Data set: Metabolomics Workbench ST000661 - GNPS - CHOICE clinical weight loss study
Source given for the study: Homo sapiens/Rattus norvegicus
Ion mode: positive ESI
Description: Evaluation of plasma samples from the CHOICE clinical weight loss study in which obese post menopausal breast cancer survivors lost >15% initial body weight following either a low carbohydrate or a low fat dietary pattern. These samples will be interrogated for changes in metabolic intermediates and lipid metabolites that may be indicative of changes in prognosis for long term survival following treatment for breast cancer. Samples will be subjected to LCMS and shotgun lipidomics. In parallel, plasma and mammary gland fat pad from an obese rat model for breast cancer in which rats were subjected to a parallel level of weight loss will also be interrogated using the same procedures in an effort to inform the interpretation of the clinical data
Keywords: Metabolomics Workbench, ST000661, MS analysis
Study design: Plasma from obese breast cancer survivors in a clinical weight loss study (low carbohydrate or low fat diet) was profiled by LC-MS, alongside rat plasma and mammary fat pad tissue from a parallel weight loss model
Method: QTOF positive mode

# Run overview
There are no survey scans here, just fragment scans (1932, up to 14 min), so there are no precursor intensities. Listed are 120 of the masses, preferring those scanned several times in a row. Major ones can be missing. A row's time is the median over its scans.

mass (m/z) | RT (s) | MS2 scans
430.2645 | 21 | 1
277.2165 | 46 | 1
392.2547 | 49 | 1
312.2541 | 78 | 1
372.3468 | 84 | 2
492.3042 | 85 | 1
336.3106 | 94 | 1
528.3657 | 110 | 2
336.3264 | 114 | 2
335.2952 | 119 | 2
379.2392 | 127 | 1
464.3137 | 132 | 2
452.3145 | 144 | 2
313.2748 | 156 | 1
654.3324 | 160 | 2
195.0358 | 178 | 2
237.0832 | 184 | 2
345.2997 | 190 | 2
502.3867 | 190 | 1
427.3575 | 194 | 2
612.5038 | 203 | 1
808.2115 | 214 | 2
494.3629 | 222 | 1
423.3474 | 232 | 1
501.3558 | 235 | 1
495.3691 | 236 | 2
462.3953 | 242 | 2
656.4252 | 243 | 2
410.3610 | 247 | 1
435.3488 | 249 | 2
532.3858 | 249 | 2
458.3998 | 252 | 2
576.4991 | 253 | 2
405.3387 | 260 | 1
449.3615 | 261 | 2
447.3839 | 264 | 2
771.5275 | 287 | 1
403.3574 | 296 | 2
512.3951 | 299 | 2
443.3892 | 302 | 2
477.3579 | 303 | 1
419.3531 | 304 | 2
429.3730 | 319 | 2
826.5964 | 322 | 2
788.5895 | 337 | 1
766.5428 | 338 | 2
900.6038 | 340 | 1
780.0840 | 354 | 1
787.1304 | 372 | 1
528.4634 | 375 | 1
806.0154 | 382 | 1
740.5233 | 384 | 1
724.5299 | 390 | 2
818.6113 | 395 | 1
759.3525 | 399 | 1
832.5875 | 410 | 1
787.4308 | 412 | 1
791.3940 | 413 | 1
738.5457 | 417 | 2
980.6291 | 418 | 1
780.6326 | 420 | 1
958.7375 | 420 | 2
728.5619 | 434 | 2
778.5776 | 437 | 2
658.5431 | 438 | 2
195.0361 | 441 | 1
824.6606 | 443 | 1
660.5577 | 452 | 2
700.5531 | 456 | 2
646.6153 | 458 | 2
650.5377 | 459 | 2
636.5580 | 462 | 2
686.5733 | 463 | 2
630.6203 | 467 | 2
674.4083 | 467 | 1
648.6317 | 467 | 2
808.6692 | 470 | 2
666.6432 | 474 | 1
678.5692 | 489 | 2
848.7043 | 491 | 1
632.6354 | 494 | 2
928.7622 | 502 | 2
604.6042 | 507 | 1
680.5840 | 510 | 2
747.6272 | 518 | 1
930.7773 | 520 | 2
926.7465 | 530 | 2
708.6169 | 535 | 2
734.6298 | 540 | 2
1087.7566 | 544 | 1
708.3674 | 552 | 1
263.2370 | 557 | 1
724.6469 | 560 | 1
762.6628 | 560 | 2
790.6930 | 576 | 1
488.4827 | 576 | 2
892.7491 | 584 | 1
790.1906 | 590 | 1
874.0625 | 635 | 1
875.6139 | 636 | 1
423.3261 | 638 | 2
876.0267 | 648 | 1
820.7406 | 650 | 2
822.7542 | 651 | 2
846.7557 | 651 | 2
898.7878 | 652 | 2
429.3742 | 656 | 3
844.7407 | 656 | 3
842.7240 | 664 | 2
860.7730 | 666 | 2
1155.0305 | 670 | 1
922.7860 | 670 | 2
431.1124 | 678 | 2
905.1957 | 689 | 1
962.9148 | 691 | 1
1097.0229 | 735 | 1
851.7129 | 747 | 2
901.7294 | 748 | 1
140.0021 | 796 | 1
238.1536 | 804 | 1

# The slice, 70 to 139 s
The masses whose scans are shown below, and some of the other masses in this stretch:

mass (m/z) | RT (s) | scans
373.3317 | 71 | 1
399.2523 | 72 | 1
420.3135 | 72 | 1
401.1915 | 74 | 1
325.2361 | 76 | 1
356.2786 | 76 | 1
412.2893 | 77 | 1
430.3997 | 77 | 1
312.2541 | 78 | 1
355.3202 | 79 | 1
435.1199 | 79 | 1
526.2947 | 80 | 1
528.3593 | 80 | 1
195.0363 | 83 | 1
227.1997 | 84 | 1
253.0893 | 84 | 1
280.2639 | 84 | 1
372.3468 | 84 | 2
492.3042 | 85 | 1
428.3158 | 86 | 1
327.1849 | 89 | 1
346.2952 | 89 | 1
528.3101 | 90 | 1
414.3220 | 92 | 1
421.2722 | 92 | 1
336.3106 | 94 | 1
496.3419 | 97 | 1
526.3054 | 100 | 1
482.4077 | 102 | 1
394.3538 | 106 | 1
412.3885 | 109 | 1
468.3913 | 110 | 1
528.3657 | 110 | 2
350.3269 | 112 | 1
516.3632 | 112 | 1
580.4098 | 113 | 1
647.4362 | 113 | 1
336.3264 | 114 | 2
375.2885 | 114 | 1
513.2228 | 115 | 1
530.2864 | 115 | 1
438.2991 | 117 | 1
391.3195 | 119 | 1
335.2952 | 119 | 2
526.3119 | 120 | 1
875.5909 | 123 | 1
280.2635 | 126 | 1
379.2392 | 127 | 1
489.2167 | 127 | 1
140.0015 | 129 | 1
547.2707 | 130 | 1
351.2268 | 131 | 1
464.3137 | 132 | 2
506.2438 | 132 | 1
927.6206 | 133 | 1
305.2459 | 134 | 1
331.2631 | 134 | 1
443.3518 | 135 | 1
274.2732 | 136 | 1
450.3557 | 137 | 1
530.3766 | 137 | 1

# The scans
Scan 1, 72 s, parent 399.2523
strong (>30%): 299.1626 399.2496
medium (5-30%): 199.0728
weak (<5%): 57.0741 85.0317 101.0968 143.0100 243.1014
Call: Tri(butoxyethyl)phosphate, C18H39O7P, [M+H]+, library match (level 2). SMILES CCCCOCCOP(=O)(OCCOCCCC)OCCOCCCC. (Organic phosphoric acids and derivatives).
Peak assignments:
  m/z 101.0968 C6H13O+
  m/z 143.0100 C2H8O5P+
  m/z 199.0728 C6H16O5P+
  m/z 299.1626 C12H28O6P+ (loss of C6H12O)
  m/z 399.2496 precursor

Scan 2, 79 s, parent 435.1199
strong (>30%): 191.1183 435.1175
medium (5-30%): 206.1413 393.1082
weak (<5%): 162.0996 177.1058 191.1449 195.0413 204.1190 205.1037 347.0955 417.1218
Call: [M+H]+ of C18H19ClN6O5, probably CCN(CC)c1ccc(N=Nc2c(Cl)cc([N+](=O)[O-])cc2[N+](=O)[O-])c(NC(C)=O)c1. (p = 0.75).
Peak assignments:
  m/z 191.1183 C11H15N2O+
  m/z 206.1413 C10H16N5+
  m/z 393.1082 C16H18ClN6O4+ (loss of C2H2O)
  m/z 435.1175 precursor
Ranked candidates for C18H19ClN6O5 [M+H]+:
  CCN(CC)c1ccc(N=Nc2c(Cl)cc([N+](=O)[O-])cc2[N+](=O)[O-])c(NC(C)=O)c1: 0.75
  something else: 0.25

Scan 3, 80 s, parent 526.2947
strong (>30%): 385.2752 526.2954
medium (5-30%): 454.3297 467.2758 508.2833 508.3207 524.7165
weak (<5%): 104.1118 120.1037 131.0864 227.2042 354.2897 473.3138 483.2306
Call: LPE 22:6, C27H44NO7P, [M+H]+; lysophosphatidylethanolamine by its class-specific fragments.
Peak assignments:
  m/z 131.0864 C10H11+
  m/z 385.2752 C25H37O3+ (loss of C2H8NO4P)
  m/z 508.2833 C27H43NO6P+ (loss of H2O)
  m/z 526.2954 precursor

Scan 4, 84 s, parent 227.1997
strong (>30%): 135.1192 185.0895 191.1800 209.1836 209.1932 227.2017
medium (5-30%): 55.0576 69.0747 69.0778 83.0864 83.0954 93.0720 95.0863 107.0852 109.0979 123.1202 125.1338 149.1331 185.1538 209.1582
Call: Losses from the precursor: C3H6 to 185.1538. Fragments with one fitting formula: 95.0863 C7H11+, 83.0864 C6H11+. Formula: undetermined. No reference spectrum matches.

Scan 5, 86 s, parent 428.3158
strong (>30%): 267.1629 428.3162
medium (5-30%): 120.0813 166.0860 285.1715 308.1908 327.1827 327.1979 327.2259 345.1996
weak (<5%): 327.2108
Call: C27H42NO3+; most likely C27H41NO3 as [M+H]+. No structure assigned. (p = 0.91). Likely class: Carboxylic acids and derivatives.
Peak assignments:
  m/z 120.0813 C8H10N+
  m/z 166.0860 C9H12NO2+
  m/z 267.1629 C18H21NO+•
  m/z 327.1979 C21H27O3+ (loss of C6H15N)
  m/z 428.3162 precursor

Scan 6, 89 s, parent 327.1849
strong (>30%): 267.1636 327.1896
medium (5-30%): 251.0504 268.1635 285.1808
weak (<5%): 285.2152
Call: Likely metal adduct ion. (p = 0.59)

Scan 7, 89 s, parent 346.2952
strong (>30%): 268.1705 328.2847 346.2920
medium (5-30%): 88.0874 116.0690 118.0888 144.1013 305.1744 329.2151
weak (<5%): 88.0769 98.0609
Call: Losses from the precursor: H2O to 328.2847. Fragments with one fitting formula: 88.0874 C3H10N3+. Formula: undetermined. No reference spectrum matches.

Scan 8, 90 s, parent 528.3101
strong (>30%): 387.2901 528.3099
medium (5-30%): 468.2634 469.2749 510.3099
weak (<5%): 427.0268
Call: Lipid: LPE 22:5 (C27H46NO7P, [M+H]+). The chain is known only by its carbons and double bonds.
Peak assignments:
  m/z 387.2901 C25H39O3+ (loss of C2H8NO4P)
  m/z 469.2749 C25H42O6P+ (loss of C2H5NO)
  m/z 528.3099 precursor

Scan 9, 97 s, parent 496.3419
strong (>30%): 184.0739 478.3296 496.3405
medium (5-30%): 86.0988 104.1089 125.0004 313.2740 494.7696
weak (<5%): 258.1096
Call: [M+H]+ of LPC 16:0, C24H50NO7P; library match, given at the level the spectrum supports. Branching and the place of the chain on the backbone are not determined. (lysophosphatidylcholine).
Peak assignments:
  m/z 125.0004 C2H6O4P+
  m/z 184.0739 C5H15NO4P+
  m/z 258.1096 C8H21NO6P+
  m/z 313.2740 C19H37O3+ (loss of C5H14NO4P)
  m/z 478.3296 C24H49NO6P+ (loss of H2O)
  m/z 496.3405 precursor

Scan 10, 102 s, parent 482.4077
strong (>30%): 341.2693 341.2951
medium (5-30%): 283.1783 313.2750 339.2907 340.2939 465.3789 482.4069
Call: Formula: undetermined. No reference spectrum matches.

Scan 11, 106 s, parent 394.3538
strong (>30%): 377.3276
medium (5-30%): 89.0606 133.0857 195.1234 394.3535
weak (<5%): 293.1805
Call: C21H48NO5+; most likely C21H44O5 as [M+NH4]+. No structure assigned. (p = 0.91). Likely class: Organooxygen compounds.
Peak assignments:
  m/z 195.1234 C8H19O5+ (loss of C13H29N)
  m/z 377.3276 C21H45O5+ (loss of NH3)
  m/z 394.3535 precursor
Ranked candidates for C21H44O5 [M+NH4]+:
  2-[2-[2-(2-tridecoxyethoxy)ethoxy]ethoxy]ethanol, CCCCCCCCCCCCCOCCOCCOCCOCCO: 0.26
  2-[2-[2-[2-(11-methyldodecoxy)ethoxy]ethoxy]ethoxy]ethanol, CC(C)CCCCCCCCCCOCCOCCOCCOCCO: 0.03
  something else: 0.71

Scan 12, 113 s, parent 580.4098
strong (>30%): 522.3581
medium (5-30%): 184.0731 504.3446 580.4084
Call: Formula candidates: C33H55N3NaO4+ 0.11. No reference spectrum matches.

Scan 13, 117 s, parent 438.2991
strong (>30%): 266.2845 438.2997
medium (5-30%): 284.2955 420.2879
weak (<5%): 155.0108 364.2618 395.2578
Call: Lipid LPE O-16:1 (C21H44NO6P, [M+H]+), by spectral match.
Peak assignments:
  m/z 155.0108 C3H8O5P+
  m/z 266.2845 C18H36N+ (loss of C3H9O6P)
  m/z 284.2955 C18H38NO+ (loss of C3H7O5P)
  m/z 364.2618 C18H39NO4P+ (loss of C3H6O2)
  m/z 420.2879 C21H43NO5P+ (loss of H2O)
  m/z 438.2997 precursor

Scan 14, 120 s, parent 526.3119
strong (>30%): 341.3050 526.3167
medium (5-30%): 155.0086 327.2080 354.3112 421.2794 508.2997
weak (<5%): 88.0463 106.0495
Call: Composition C24H49NO9P+; not identified further.

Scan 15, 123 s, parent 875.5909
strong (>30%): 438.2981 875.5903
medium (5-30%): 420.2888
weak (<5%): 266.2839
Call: Probably LPE O-16:1, C21H44NO6P, as [2M+H]+. This ion alone may not settle the call. (p = 0.85).
Peak assignments:
  m/z 266.2839 C18H36N+
  m/z 438.2981 C21H45NO6P+
  m/z 875.5903 precursor

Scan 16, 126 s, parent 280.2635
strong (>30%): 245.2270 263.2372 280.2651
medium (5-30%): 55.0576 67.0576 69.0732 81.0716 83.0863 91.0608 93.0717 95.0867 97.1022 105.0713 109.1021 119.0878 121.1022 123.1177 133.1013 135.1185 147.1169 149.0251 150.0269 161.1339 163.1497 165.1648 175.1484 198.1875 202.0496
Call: Composition C18H34NO+; not identified further. (p = 0.96).
Peak assignments:
  m/z 83.0863 C6H11+ (loss of C12H23NO)
  m/z 95.0867 C7H11+ (loss of C11H23NO)
  m/z 97.1022 C7H13+ (loss of C11H21NO)
  m/z 109.1021 C8H13+ (loss of C10H21NO)
  m/z 121.1022 C9H13+ (loss of C9H21NO)
  m/z 123.1177 C9H15+ (loss of C9H19NO)
  m/z 133.1013 C10H13+
  m/z 147.1169 C11H15+
  m/z 165.1648 C12H21+ (loss of C6H13NO)
  m/z 245.2270 C18H29+ (loss of H2O + NH3)
  m/z 263.2372 C18H31O+ (loss of NH3)
  m/z 280.2651 precursor

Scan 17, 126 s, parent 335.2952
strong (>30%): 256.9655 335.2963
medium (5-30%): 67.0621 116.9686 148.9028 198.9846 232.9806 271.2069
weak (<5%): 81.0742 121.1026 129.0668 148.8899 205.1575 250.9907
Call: Best ion formula, uncertain: C22H39O2+. This scan alone may not settle the call.

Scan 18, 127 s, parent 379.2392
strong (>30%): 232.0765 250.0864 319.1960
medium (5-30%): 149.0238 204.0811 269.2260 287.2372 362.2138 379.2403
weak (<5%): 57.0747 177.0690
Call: Composition C24H31N2O2+; not identified further. This scan alone may not settle the call.

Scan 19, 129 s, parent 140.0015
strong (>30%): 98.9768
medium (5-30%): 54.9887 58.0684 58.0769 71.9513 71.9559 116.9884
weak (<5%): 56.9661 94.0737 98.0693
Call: Likely inorganic or metal-containing ion. (p = 0.80)

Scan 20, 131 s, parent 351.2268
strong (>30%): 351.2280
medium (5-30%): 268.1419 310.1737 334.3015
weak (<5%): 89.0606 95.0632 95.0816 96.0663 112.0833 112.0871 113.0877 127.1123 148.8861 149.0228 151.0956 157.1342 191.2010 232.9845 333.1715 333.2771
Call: Fragments with one fitting formula: 157.1342 C8H17N2O+, 127.1123 C8H15O+, 112.0871 C5H10N3+, 89.0606 C4H9O2+. Formula: undetermined. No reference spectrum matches.

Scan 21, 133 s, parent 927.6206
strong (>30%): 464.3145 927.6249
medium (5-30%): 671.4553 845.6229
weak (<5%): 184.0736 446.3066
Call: Tentatively the lipid LPE O-18:2 (C23H46NO6P, [2M+H]+). This ion alone may not settle the call. (p = 0.51).
Peak assignments:
  m/z 184.0736 C5H15NO4P+
  m/z 446.3066 C30H40NO2+
  m/z 464.3145 C23H47NO6P+
  m/z 671.4553 C32H69N2O8P2+
  m/z 927.6249 precursor

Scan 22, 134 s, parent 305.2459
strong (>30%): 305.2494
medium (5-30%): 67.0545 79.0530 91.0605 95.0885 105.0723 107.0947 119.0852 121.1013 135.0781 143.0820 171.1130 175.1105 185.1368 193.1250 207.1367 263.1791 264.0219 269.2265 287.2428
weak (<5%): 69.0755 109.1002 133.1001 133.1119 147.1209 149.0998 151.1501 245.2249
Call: Losses from the precursor: C2H4O2 to 245.2249. Fragments with one fitting formula: 121.1013 C9H13+, 119.0852 C9H11+, 67.0545 C5H7+. Formula: undetermined. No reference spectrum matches.

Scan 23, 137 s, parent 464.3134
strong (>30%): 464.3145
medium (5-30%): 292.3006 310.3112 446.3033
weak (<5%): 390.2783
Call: Comes out with scan 21, and the two masses fit one molecule, C23H46NO6P, as [2M+H]+ there and [M+H]+ here. [M+H]+ of LPE O-18:2, C23H46NO6P. (p = 0.95).
Peak assignments:
  m/z 292.3006 C20H38N+ (loss of C3H9O6P)
  m/z 310.3112 C20H40NO+ (loss of C3H7O5P)
  m/z 390.2783 C20H41NO4P+ (loss of C3H6O2)
  m/z 446.3033 C23H45NO5P+ (loss of H2O)
  m/z 464.3145 precursor

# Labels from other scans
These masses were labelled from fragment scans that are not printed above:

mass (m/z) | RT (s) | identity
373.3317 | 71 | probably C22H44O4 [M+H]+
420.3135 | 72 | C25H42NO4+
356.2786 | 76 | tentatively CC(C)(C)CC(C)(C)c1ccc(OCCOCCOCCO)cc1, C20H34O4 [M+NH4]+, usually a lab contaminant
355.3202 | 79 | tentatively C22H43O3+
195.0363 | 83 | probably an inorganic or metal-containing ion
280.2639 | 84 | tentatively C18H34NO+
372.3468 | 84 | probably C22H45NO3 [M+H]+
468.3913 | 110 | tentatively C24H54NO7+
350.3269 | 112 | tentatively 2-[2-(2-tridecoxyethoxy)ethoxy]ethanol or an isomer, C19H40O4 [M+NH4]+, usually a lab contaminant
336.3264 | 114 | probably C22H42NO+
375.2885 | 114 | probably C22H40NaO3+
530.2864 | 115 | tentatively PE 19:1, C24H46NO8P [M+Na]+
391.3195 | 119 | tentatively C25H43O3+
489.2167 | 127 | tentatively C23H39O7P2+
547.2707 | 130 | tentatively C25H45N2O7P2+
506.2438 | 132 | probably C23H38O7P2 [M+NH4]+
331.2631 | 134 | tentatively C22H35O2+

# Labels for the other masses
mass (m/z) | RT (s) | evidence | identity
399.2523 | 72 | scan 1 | putatively Tri(butoxyethyl)phosphate, C18H39O7P [M+H]+, usually a lab contaminant
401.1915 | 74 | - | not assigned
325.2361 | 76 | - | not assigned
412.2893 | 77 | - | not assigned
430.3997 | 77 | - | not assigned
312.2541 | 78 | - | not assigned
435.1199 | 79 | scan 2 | likely CCN(CC)c1ccc(N=Nc2c(Cl)cc([N+](=O)[O-])cc2[N+](=O)[O-])c(NC(C)=O)c1, C18H19ClN6O5 [M+H]+, usually a lab contaminant
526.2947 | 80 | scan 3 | LPE 22:6, C27H44NO7P [M+H]+
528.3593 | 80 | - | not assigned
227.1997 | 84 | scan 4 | not assigned
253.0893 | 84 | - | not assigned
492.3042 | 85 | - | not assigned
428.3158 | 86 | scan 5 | probably C27H41NO3 [M+H]+
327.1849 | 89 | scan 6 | probably a metal adduct ion
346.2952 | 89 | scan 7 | not assigned
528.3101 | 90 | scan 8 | LPE 22:5, C27H46NO7P [M+H]+
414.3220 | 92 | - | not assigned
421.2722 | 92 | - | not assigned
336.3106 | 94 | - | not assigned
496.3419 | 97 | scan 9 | putatively LPC 16:0, C24H50NO7P [M+H]+
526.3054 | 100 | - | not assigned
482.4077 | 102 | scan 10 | not assigned
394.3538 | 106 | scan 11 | probably C21H44O5 [M+NH4]+
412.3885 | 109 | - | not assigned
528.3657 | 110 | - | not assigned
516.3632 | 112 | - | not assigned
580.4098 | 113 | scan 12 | not assigned
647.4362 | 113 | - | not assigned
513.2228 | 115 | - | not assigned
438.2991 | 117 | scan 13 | putatively LPE O-16:1, C21H44NO6P [M+H]+
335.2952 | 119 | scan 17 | tentatively C22H39O2+
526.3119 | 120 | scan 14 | probably C24H49NO9P+
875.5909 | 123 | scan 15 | likely LPE O-16:1, C21H44NO6P [2M+H]+
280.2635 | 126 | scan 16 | C18H34NO+
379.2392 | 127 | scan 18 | probably C24H31N2O2+
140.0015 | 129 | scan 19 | probably an inorganic or metal-containing ion
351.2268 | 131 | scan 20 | not assigned
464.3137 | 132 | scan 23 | LPE O-18:2, C23H46NO6P [M+H]+
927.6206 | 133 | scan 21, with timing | probably [2M+H]+ of the molecule that gives 464.3137 (LPE O-18:2)
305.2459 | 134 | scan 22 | not assigned
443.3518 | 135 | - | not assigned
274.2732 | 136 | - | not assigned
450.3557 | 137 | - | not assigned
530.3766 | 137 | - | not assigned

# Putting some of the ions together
- At 132 s, 2 masses probably come from one molecule, LPE O-18:2 (C23H46NO6P): 464.3137 [M+H]+ and 927.6206 [2M+H]+.